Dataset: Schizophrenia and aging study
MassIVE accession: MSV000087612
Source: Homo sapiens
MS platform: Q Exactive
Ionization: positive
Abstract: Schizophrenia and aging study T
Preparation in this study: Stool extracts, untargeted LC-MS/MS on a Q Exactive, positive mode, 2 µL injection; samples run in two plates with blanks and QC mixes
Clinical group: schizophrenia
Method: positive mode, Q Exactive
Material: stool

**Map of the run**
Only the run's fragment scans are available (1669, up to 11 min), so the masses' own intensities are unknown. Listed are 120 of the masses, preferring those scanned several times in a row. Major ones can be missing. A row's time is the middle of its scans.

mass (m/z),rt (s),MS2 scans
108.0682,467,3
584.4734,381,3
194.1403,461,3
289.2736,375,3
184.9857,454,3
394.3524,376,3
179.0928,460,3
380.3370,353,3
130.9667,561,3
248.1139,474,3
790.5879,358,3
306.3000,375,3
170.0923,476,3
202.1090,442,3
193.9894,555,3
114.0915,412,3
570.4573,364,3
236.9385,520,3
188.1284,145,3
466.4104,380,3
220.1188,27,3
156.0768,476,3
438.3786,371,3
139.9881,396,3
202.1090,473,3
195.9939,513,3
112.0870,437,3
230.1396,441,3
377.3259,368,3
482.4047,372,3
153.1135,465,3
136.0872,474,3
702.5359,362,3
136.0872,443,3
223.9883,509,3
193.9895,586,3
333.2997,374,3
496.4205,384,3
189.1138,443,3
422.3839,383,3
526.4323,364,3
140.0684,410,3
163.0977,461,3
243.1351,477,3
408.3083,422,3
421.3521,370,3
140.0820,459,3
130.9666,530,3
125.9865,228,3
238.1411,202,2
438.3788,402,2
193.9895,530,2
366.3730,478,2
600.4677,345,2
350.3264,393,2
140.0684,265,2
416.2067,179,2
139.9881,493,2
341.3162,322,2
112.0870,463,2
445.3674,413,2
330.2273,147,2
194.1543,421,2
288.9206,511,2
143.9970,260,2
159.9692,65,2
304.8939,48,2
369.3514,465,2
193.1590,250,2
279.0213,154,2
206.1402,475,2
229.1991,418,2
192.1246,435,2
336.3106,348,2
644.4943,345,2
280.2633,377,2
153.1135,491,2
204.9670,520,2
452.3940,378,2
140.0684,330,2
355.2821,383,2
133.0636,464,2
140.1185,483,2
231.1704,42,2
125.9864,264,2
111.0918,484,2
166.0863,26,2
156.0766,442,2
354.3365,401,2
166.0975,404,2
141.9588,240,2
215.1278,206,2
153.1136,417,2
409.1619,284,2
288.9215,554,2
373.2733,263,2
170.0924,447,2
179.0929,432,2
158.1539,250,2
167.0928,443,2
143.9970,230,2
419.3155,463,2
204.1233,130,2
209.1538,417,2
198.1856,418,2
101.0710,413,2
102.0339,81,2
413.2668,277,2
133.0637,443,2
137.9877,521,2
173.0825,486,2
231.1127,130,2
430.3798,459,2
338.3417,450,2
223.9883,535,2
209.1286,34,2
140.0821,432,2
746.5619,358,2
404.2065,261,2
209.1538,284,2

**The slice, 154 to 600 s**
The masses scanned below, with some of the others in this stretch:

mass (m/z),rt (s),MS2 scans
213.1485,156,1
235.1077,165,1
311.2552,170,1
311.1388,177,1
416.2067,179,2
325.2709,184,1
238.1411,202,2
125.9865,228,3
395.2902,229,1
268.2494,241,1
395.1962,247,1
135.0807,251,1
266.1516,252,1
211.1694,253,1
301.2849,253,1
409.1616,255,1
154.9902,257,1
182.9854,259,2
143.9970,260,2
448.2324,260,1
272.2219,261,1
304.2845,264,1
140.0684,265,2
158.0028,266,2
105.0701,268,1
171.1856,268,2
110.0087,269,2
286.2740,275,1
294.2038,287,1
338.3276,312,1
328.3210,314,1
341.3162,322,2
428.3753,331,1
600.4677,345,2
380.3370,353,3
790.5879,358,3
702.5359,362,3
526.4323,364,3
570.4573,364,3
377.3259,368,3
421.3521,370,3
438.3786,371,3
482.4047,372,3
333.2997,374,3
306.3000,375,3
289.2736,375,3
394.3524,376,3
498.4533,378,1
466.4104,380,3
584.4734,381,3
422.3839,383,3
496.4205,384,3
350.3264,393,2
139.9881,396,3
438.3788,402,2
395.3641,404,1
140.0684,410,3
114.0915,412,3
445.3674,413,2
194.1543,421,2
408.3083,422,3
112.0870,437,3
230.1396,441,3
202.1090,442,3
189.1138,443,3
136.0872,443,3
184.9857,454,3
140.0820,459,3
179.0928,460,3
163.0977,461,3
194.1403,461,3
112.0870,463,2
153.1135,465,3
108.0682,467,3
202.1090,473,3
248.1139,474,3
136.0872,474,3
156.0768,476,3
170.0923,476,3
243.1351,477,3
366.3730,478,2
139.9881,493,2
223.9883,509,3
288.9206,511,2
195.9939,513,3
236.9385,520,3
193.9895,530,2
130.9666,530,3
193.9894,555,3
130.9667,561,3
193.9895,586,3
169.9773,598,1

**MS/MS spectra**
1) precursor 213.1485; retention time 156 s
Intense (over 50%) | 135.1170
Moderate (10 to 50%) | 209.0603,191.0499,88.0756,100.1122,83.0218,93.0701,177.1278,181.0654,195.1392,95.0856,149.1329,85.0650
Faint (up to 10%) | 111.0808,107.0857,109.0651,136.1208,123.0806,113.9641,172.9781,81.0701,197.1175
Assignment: Ion formula C12H21O3+; adduct and structure open.

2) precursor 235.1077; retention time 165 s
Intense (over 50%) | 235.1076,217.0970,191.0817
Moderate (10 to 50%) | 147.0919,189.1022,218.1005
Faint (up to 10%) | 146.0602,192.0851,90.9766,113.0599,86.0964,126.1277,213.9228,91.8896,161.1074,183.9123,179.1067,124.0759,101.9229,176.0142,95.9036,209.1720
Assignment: Ion formula C12H15N2O3+; adduct and structure open.
Annotated peaks: 113.0599: C6H9O2+ | 146.0602: C9H8NO+ | 147.0919: C9H11N2+ | 189.1022: C11H13N2O+ | 191.0817: C10H11N2O2+ | 217.0970: C12H13N2O2+ | 235.1076: precursor

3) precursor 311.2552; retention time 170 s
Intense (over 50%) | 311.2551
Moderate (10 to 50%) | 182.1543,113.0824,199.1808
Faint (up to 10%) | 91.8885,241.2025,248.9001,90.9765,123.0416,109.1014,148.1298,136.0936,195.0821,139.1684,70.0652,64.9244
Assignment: Tentative formulas, best first: C15H31N6O+ 0.45. Low-mass fragments fit 113.0824 C4H9N4+, 109.1014 C8H13+, 70.0652 C4H8N+.

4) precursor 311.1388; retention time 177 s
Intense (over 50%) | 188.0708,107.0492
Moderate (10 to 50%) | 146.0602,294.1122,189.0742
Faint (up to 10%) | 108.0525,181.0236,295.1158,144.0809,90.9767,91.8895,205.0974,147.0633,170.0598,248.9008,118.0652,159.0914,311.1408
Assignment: [M+H]+ of C18H18N2O3; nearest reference c1ccc2[nH]cc(CC(NCc3ccccc3O)C(=O)O)c2c1, or a close isomer.
Annotated peaks: 107.0492: C7H7O+ | 118.0652: C8H8N+ | 144.0809: C10H10N+ | 146.0602: C9H8NO+ | 159.0914: C10H11N2+ | 170.0598: C11H8NO+ | 188.0708: C11H10NO2+ | 205.0974: C11H13N2O2+ | 294.1122: C18H16NO3+ | 311.1408: precursor

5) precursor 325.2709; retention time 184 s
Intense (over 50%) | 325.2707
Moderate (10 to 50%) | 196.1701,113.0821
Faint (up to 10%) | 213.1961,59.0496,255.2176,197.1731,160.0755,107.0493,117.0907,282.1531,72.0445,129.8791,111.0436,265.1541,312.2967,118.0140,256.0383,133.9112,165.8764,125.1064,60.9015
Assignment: Tentative formulas, best first: C16H33N6O+ 0.34. Low-mass fragments fit 117.0907 C6H13O2+, 113.0821 C4H9N4+, 107.0493 C7H7O+, 72.0445 C3H6NO+, 59.0496 C3H7O+.

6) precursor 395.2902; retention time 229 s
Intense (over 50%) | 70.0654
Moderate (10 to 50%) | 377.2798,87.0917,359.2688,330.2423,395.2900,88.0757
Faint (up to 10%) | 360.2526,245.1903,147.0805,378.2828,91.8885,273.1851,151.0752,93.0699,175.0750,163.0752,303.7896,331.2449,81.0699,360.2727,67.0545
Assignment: Likely formula C22H38N2O4 ([M+H]+, ion C22H39N2O4+).
Annotated peaks: 67.0545: C5H7+ | 70.0654: C4H8N+ | 81.0699: C6H9+ | 87.0917: C4H11N2+ | 88.0757: C4H10NO+ | 93.0699: C7H9+ | 147.0805: C10H11O+ | 151.0752: C9H11O2+ | 163.0752: C10H11O2+ | 175.0750: C11H11O2+ | 245.1903: C17H25O+ | 330.2423: C21H32NO2+ | 359.2688: C22H35N2O2+ | 360.2526: C22H34NO3+ | 377.2798: C22H37N2O3+ | 395.2900: precursor

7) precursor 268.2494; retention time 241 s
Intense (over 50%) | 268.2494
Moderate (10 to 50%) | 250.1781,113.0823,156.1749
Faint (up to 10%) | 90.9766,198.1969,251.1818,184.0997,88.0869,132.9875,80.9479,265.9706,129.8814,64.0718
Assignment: Low-mass fragments fit 113.0823 C4H9N4+, 88.0869 C3H10N3+.

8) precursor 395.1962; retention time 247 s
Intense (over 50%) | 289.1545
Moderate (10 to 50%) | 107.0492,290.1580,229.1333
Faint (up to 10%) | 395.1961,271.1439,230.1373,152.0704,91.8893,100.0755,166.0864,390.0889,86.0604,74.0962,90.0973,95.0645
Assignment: Likely formula C23H26N2O4 ([M+H]+, ion C23H27N2O4+).
Annotated peaks: 107.0492: C7H7O+ | 229.1333: C14H17N2O+ | 289.1545: C16H21N2O3+ | 395.1961: precursor

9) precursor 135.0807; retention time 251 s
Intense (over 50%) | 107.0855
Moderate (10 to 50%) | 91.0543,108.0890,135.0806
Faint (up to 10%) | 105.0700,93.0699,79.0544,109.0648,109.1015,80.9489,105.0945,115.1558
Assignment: Likely formula C9H10O ([M+H]+, ion C9H11O+). Likely class: Benzene and substituted derivatives.
Possible structures for C9H10O [M+H]+ (probability): 3,4-Dimethylbenzaldehyde, Cc1ccc(C=O)cc1C 15% | 2,4-Dimethylbenzaldehyde, Cc1ccc(C=O)c(C)c1 7% | 3,5-Dimethylbenzaldehyde, Cc1cc(C)cc(C=O)c1 4% | something else 74%
Annotated peaks: 79.0544: C6H7+ | 91.0543: C7H7+ | 93.0699: C7H9+ | 105.0700: C8H9+ | 107.0855: C8H11+ | 109.0648: C7H9O+ | 135.0806: precursor

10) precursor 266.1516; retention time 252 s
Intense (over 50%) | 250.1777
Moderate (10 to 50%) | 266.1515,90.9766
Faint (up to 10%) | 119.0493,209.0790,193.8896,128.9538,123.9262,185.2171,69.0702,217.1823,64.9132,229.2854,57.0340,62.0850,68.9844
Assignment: Best ion formula, uncertain: C13H25KNO2+. Another ion of the same compound would help confirm this. Much of the strong signal is not assigned to this ion.

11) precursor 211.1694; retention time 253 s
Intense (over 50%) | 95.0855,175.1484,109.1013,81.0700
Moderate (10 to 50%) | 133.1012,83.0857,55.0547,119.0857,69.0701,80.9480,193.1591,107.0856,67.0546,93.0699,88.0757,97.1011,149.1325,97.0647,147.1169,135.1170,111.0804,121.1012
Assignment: Probably FA 13:1;O, C13H24O3, as [M+H-H2O]+.
Annotated peaks: 55.0547: C4H7+ | 67.0546: C5H7+ | 69.0701: C5H9+ | 81.0700: C6H9+ | 83.0857: C6H11+ | 93.0699: C7H9+ | 95.0855: C7H11+ | 97.0647: C6H9O+ | 97.1011: C7H13+ | 107.0856: C8H11+ | 109.1013: C8H13+ | 111.0804: C7H11O+ | 121.1012: C9H13+ | 133.1012: C10H13+ | 135.1170: C10H15+ | 147.1169: C11H15+ | 149.1325: C11H17+ | 175.1484: C13H19+ | 193.1591: C13H21O+

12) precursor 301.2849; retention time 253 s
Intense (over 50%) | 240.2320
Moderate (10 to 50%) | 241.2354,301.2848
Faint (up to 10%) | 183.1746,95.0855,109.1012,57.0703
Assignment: [M+H]+ of C17H36N2O2; probably lauramidopropyl dimethylamine oxide, CCCCCCCCCCCC(=O)NCCC[N+](C)(C)[O-] or a near isomer. Likely class: Fatty Acyls.
Annotated peaks: 240.2320: C15H30NO+ | 301.2848: precursor

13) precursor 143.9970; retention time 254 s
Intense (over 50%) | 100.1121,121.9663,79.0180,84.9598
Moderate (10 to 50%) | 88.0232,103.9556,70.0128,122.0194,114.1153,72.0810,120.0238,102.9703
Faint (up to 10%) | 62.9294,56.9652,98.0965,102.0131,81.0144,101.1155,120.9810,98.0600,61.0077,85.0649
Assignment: Low-mass fragments fit 79.0180 C5H3O+.

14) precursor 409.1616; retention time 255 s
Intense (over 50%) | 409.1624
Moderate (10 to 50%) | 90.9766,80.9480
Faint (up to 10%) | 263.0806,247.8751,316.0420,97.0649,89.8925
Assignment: Ion formula C22H26NaO6+; adduct and structure open. A better scan would help confirm this.

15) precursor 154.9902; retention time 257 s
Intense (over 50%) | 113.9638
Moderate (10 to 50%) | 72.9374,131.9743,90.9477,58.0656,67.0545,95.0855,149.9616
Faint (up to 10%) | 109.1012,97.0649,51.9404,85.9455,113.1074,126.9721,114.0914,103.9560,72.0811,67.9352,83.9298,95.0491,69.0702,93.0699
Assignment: Reads as inorganic or metal-containing ion.

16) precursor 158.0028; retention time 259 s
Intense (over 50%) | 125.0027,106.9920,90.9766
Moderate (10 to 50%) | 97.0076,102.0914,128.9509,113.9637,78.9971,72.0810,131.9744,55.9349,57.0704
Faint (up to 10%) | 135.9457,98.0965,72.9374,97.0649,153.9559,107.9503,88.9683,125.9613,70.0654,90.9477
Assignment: Not annotated.

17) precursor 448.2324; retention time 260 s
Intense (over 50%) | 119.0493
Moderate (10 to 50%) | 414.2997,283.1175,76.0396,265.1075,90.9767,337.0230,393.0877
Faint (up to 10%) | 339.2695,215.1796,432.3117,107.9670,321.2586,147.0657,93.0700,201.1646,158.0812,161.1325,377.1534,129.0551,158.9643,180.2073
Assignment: Low-mass fragments fit 161.1325 C12H17+, 158.0812 C7H12NO3+, 147.0657 C6H11O4+, 129.0551 C6H9O3+, 93.0700 C7H9+, 76.0396 C2H6NO2+.

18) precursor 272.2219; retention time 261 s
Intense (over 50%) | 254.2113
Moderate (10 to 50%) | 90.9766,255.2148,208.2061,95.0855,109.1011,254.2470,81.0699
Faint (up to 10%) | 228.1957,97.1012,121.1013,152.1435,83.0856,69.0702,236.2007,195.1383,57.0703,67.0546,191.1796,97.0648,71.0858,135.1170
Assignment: Likely formula C15H29NO3 ([M+H]+, ion C15H30NO3+).
Annotated peaks: 57.0703: C4H9+ | 67.0546: C5H7+ | 69.0702: C5H9+ | 71.0858: C5H11+ | 81.0699: C6H9+ | 83.0856: C6H11+ | 95.0855: C7H11+ | 97.0648: C6H9O+ | 97.1012: C7H13+ | 109.1011: C8H13+ | 121.1013: C9H13+ | 135.1170: C10H15+ | 152.1435: C10H18N+ | 191.1796: C14H23+ | 195.1383: C12H19O2+ | 208.2061: C14H26N+ | 228.1957: C13H26NO2+ | 236.2007: C15H26NO+ | 254.2113: C15H28NO2+

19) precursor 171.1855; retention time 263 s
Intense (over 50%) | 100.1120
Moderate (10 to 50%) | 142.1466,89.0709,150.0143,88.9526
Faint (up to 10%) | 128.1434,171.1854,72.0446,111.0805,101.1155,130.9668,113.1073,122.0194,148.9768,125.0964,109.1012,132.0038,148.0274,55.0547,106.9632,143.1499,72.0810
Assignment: Likely formula C10H22N2 ([M+H]+, ion C10H23N2+).
Possible structures for C10H22N2 [M+H]+ (probability): N,N,N',N'-tetraethylethene-1,2-diamine, CCN(C=CN(CC)CC)CC 17% | something else 83%
Annotated peaks: 100.1120: C6H14N+ | 113.1073: C6H13N2+ | 128.1434: C8H18N+ | 171.1854: precursor

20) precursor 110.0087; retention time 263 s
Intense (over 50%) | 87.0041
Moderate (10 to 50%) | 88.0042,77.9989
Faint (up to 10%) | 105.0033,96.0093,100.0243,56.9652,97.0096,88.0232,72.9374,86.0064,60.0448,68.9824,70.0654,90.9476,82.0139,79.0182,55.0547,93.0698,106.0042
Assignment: Likely magnesium adduct ion: MgC3H4NO2+.

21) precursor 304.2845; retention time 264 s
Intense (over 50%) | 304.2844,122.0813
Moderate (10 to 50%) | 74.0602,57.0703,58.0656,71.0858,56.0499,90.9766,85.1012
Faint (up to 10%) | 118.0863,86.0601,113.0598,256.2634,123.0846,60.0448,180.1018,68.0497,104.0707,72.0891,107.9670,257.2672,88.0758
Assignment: Tentatively N,N-bis(2-hydroxyethyl)tridecan-1-amine oxide, CCCCCCCCCCCCC[N+]([O-])(CCO)CCO or a related isomer (C17H37NO3, [M+H]+).
Annotated peaks: 56.0499: C3H6N+ | 57.0703: C4H9+ | 58.0656: C3H8N+ | 60.0448: C2H6NO+ | 71.0858: C5H11+ | 74.0602: C3H8NO+ | 85.1012: C6H13+ | 86.0601: C4H8NO+ | 113.0598: C6H9O2+ | 118.0863: C5H12NO2+ | 122.0813: C4H12NO3+ | 256.2634: C16H34NO+ | 304.2844: precursor

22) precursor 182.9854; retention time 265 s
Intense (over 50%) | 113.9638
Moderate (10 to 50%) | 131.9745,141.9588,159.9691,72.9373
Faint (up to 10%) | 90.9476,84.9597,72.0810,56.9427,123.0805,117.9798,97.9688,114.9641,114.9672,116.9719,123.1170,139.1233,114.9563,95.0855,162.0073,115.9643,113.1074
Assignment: Reads as inorganic or metal-containing ion.

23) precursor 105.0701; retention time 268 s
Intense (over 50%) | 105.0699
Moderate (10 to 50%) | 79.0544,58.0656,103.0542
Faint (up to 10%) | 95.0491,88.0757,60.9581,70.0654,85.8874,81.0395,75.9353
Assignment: Low-mass fragments fit 103.0542 C8H7+, 79.0544 C6H7+.

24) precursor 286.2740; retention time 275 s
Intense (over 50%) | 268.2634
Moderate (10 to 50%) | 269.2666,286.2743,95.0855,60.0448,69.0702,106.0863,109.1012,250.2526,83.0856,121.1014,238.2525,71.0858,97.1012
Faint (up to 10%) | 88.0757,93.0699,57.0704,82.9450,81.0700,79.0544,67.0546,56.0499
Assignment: Likely formula C17H35NO2 ([M+H]+, ion C17H36NO2+).
Annotated peaks: 56.0499: C3H6N+ | 57.0704: C4H9+ | 60.0448: C2H6NO+ | 67.0546: C5H7+ | 69.0702: C5H9+ | 71.0858: C5H11+ | 79.0544: C6H7+ | 81.0700: C6H9+ | 83.0856: C6H11+ | 88.0757: C4H10NO+ | 93.0699: C7H9+ | 95.0855: C7H11+ | 97.1012: C7H13+ | 106.0863: C4H12NO2+ | 109.1012: C8H13+ | 121.1014: C9H13+ | 238.2525: C16H32N+ | 250.2526: C17H32N+ | 268.2634: C17H34NO+ | 286.2743: precursor

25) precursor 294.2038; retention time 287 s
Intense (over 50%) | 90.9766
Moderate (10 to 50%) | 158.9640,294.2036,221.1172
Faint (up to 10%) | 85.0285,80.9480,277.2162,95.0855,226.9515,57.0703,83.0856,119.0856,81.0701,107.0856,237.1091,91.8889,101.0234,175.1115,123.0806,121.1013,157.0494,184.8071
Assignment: Ion formula C15H29NNaO3+; adduct and structure open. Another ion of the same compound would help confirm this. Much of the strong signal is not assigned to this ion.

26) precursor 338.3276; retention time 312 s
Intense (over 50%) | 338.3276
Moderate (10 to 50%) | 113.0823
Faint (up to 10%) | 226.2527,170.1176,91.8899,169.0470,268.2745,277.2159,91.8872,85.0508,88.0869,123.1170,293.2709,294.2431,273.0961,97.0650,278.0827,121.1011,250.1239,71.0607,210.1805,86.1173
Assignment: Neutral losses: C2H7N to 293.2709. Low-mass fragments fit 123.1170 C9H15+, 121.1011 C9H13+, 113.0823 C4H9N4+, 97.0650 C6H9O+, 88.0869 C3H10N3+, 71.0607 C3H7N2+.

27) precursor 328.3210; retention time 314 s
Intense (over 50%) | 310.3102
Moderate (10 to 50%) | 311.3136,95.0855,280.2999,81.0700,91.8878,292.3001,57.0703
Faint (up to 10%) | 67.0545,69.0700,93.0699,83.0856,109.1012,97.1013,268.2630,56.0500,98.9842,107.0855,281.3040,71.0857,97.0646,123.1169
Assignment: Likely formula C20H41NO2 ([M+H]+, ion C20H42NO2+).
Annotated peaks: 56.0500: C3H6N+ | 57.0703: C4H9+ | 67.0545: C5H7+ | 69.0700: C5H9+ | 71.0857: C5H11+ | 81.0700: C6H9+ | 83.0856: C6H11+ | 93.0699: C7H9+ | 95.0855: C7H11+ | 97.0646: C6H9O+ | 97.1013: C7H13+ | 107.0855: C8H11+ | 109.1012: C8H13+ | 123.1169: C9H15+ | 268.2630: C17H34NO+ | 280.2999: C19H38N+ | 292.3001: C20H38N+ | 310.3102: C20H40NO+

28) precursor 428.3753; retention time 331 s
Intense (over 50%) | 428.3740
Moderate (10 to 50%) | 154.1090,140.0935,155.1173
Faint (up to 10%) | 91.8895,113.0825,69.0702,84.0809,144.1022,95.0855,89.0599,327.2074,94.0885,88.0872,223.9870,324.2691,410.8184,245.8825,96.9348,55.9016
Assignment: Low-mass fragments fit 154.1090 C6H12N5+, 144.1022 C7H14NO2+, 140.0935 C5H10N5+, 113.0825 C4H9N4+, 95.0855 C7H11+, 89.0599 C4H9O2+, 88.0872 C3H10N3+, 84.0809 C5H10N+, 69.0702 C5H9+.

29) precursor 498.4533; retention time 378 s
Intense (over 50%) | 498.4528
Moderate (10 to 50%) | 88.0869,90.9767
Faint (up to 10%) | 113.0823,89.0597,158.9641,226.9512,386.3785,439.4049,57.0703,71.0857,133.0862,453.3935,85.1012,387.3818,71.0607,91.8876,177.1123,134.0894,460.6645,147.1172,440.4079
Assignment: Low-mass fragments fit 147.1172 C11H15+, 133.0862 C6H13O3+, 113.0823 C4H9N4+, 89.0597 C4H9O2+, 88.0869 C3H10N3+, 85.1012 C6H13+, 71.0857 C5H11+, 71.0607 C3H7N2+, 57.0703 C4H9+.

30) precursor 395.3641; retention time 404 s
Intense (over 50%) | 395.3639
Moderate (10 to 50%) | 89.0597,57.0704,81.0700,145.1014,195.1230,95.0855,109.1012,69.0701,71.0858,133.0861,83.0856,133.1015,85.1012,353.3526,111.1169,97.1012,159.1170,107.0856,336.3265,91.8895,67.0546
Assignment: Low-mass fragments fit 159.1170 C12H15+, 145.1014 C11H13+, 133.1015 C10H13+, 133.0861 C6H13O3+, 111.1169 C8H15+, 109.1012 C8H13+, 107.0856 C8H11+, 97.1012 C7H13+, 95.0855 C7H11+, 89.0597 C4H9O2+, 85.1012 C6H13+, 83.0856 C6H11+, 81.0700 C6H9+, 71.0858 C5H11+, 69.0701 C5H9+, 67.0546 C5H7+, 57.0704 C4H9+.

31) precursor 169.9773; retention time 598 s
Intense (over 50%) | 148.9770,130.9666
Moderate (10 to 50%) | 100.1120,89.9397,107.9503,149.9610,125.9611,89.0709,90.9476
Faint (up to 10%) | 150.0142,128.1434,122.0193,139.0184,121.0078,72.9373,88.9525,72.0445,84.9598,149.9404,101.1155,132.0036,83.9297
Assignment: Likely iron adduct ion: FeC4H6N2O2+.

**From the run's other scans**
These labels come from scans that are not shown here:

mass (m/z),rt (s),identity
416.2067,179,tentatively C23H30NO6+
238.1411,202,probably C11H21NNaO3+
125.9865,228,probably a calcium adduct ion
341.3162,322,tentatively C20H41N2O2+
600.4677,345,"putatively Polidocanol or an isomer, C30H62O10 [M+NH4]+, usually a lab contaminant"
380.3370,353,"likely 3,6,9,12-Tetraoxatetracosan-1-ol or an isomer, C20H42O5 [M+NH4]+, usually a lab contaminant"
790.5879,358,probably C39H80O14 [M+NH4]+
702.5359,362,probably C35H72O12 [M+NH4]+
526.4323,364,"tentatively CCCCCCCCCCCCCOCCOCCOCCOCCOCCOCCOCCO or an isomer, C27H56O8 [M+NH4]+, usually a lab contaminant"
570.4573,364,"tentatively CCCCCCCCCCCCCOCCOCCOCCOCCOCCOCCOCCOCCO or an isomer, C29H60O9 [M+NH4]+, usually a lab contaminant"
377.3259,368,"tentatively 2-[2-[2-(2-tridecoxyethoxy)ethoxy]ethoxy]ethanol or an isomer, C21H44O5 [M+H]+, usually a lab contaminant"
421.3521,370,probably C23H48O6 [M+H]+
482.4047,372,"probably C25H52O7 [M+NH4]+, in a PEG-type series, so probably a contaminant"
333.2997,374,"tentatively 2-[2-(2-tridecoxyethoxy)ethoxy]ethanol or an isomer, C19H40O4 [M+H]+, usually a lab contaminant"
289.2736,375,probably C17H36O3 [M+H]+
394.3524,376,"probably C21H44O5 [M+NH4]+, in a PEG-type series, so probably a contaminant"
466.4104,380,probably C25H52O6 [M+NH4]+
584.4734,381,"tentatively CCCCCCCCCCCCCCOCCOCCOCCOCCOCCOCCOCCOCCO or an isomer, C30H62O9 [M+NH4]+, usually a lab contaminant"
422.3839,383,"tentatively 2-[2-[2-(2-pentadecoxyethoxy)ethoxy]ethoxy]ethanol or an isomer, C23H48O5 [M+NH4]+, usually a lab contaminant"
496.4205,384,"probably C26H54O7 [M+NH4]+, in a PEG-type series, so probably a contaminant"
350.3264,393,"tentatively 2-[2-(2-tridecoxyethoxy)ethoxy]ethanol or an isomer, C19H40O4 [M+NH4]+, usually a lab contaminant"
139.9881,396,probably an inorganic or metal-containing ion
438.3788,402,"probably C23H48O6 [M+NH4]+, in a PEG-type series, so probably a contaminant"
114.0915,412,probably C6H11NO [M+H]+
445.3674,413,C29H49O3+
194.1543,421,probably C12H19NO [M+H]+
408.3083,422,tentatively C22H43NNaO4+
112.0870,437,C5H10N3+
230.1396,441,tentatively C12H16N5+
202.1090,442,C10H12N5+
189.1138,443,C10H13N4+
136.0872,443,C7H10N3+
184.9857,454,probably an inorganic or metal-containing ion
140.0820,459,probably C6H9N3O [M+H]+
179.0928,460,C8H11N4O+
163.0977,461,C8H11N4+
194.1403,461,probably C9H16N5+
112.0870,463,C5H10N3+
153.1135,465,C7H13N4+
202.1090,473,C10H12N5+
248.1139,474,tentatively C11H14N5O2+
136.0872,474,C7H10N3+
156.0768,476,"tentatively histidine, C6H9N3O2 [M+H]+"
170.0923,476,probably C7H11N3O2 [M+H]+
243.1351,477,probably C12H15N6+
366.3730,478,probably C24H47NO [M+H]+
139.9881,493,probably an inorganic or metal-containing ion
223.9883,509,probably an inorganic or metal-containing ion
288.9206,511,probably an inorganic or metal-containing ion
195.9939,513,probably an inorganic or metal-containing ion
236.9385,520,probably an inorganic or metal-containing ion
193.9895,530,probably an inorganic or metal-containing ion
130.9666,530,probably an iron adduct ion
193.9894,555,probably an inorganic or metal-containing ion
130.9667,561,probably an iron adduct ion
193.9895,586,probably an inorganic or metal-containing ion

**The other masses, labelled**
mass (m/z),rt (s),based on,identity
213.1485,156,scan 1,probably C12H21O3+
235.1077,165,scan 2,C12H15N2O3+
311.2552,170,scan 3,unknown
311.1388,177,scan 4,"tentatively O=C(O)C(Cc1c[nH]c2ccccc12)NCc1ccccc1O or an isomer, C18H18N2O3 [M+H]+"
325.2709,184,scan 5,unknown
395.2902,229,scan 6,probably C22H38N2O4 [M+H]+
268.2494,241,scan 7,unknown
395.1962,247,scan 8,probably C23H26N2O4 [M+H]+
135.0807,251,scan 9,probably C9H10O [M+H]+
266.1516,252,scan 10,tentatively C13H25KNO2+ (the spectrum may be mixed)
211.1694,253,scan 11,"likely FA 13:1;O, C13H24O3 [M+H-H2O]+"
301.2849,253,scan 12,"likely lauramidopropyl dimethylamine oxide or an isomer, C17H36N2O2 [M+H]+, usually a lab contaminant"
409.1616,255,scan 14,probably C22H26NaO6+
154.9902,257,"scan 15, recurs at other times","probably an inorganic or metal-containing ion (perhaps background, or a peak's tail)"
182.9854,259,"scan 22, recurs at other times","probably an inorganic or metal-containing ion (perhaps background, or a peak's tail)"
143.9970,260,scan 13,unknown
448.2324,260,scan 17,unknown
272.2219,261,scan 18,probably C15H29NO3 [M+H]+
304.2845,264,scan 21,"tentatively N,N-bis(2-hydroxyethyl)tridecan-1-amine oxide or an isomer, C17H37NO3 [M+H]+, usually a lab contaminant"
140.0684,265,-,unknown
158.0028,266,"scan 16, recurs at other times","unknown (perhaps background, or a peak's tail)"
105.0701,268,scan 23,unknown
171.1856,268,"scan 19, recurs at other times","probably C10H22N2 [M+H]+ (perhaps background, or a peak's tail)"
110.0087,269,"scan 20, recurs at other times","probably a magnesium adduct ion (perhaps background, or a peak's tail)"
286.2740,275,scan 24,probably C17H35NO2 [M+H]+
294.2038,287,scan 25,probably C15H29NNaO3+ (the spectrum may be mixed)
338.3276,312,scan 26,unknown
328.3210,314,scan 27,probably C20H41NO2 [M+H]+
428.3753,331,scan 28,unknown
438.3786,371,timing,probably [M+NH4]+ of the molecule that gives 421.3521 (C23H48O6)
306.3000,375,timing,probably [M+NH4]+ of the molecule that gives 289.2736 (C17H36O3)
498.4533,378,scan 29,unknown
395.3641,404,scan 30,unknown
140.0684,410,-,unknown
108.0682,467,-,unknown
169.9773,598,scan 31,probably an iron adduct ion

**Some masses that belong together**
- At 370 s, 2 masses probably come from one molecule, C23H48O6: 421.3521 [M+H]+ and 438.3786 [M+NH4]+.
- At 375 s, 2 masses probably come from one molecule, C17H36O3: 289.2736 [M+H]+ and 306.3000 [M+NH4]+.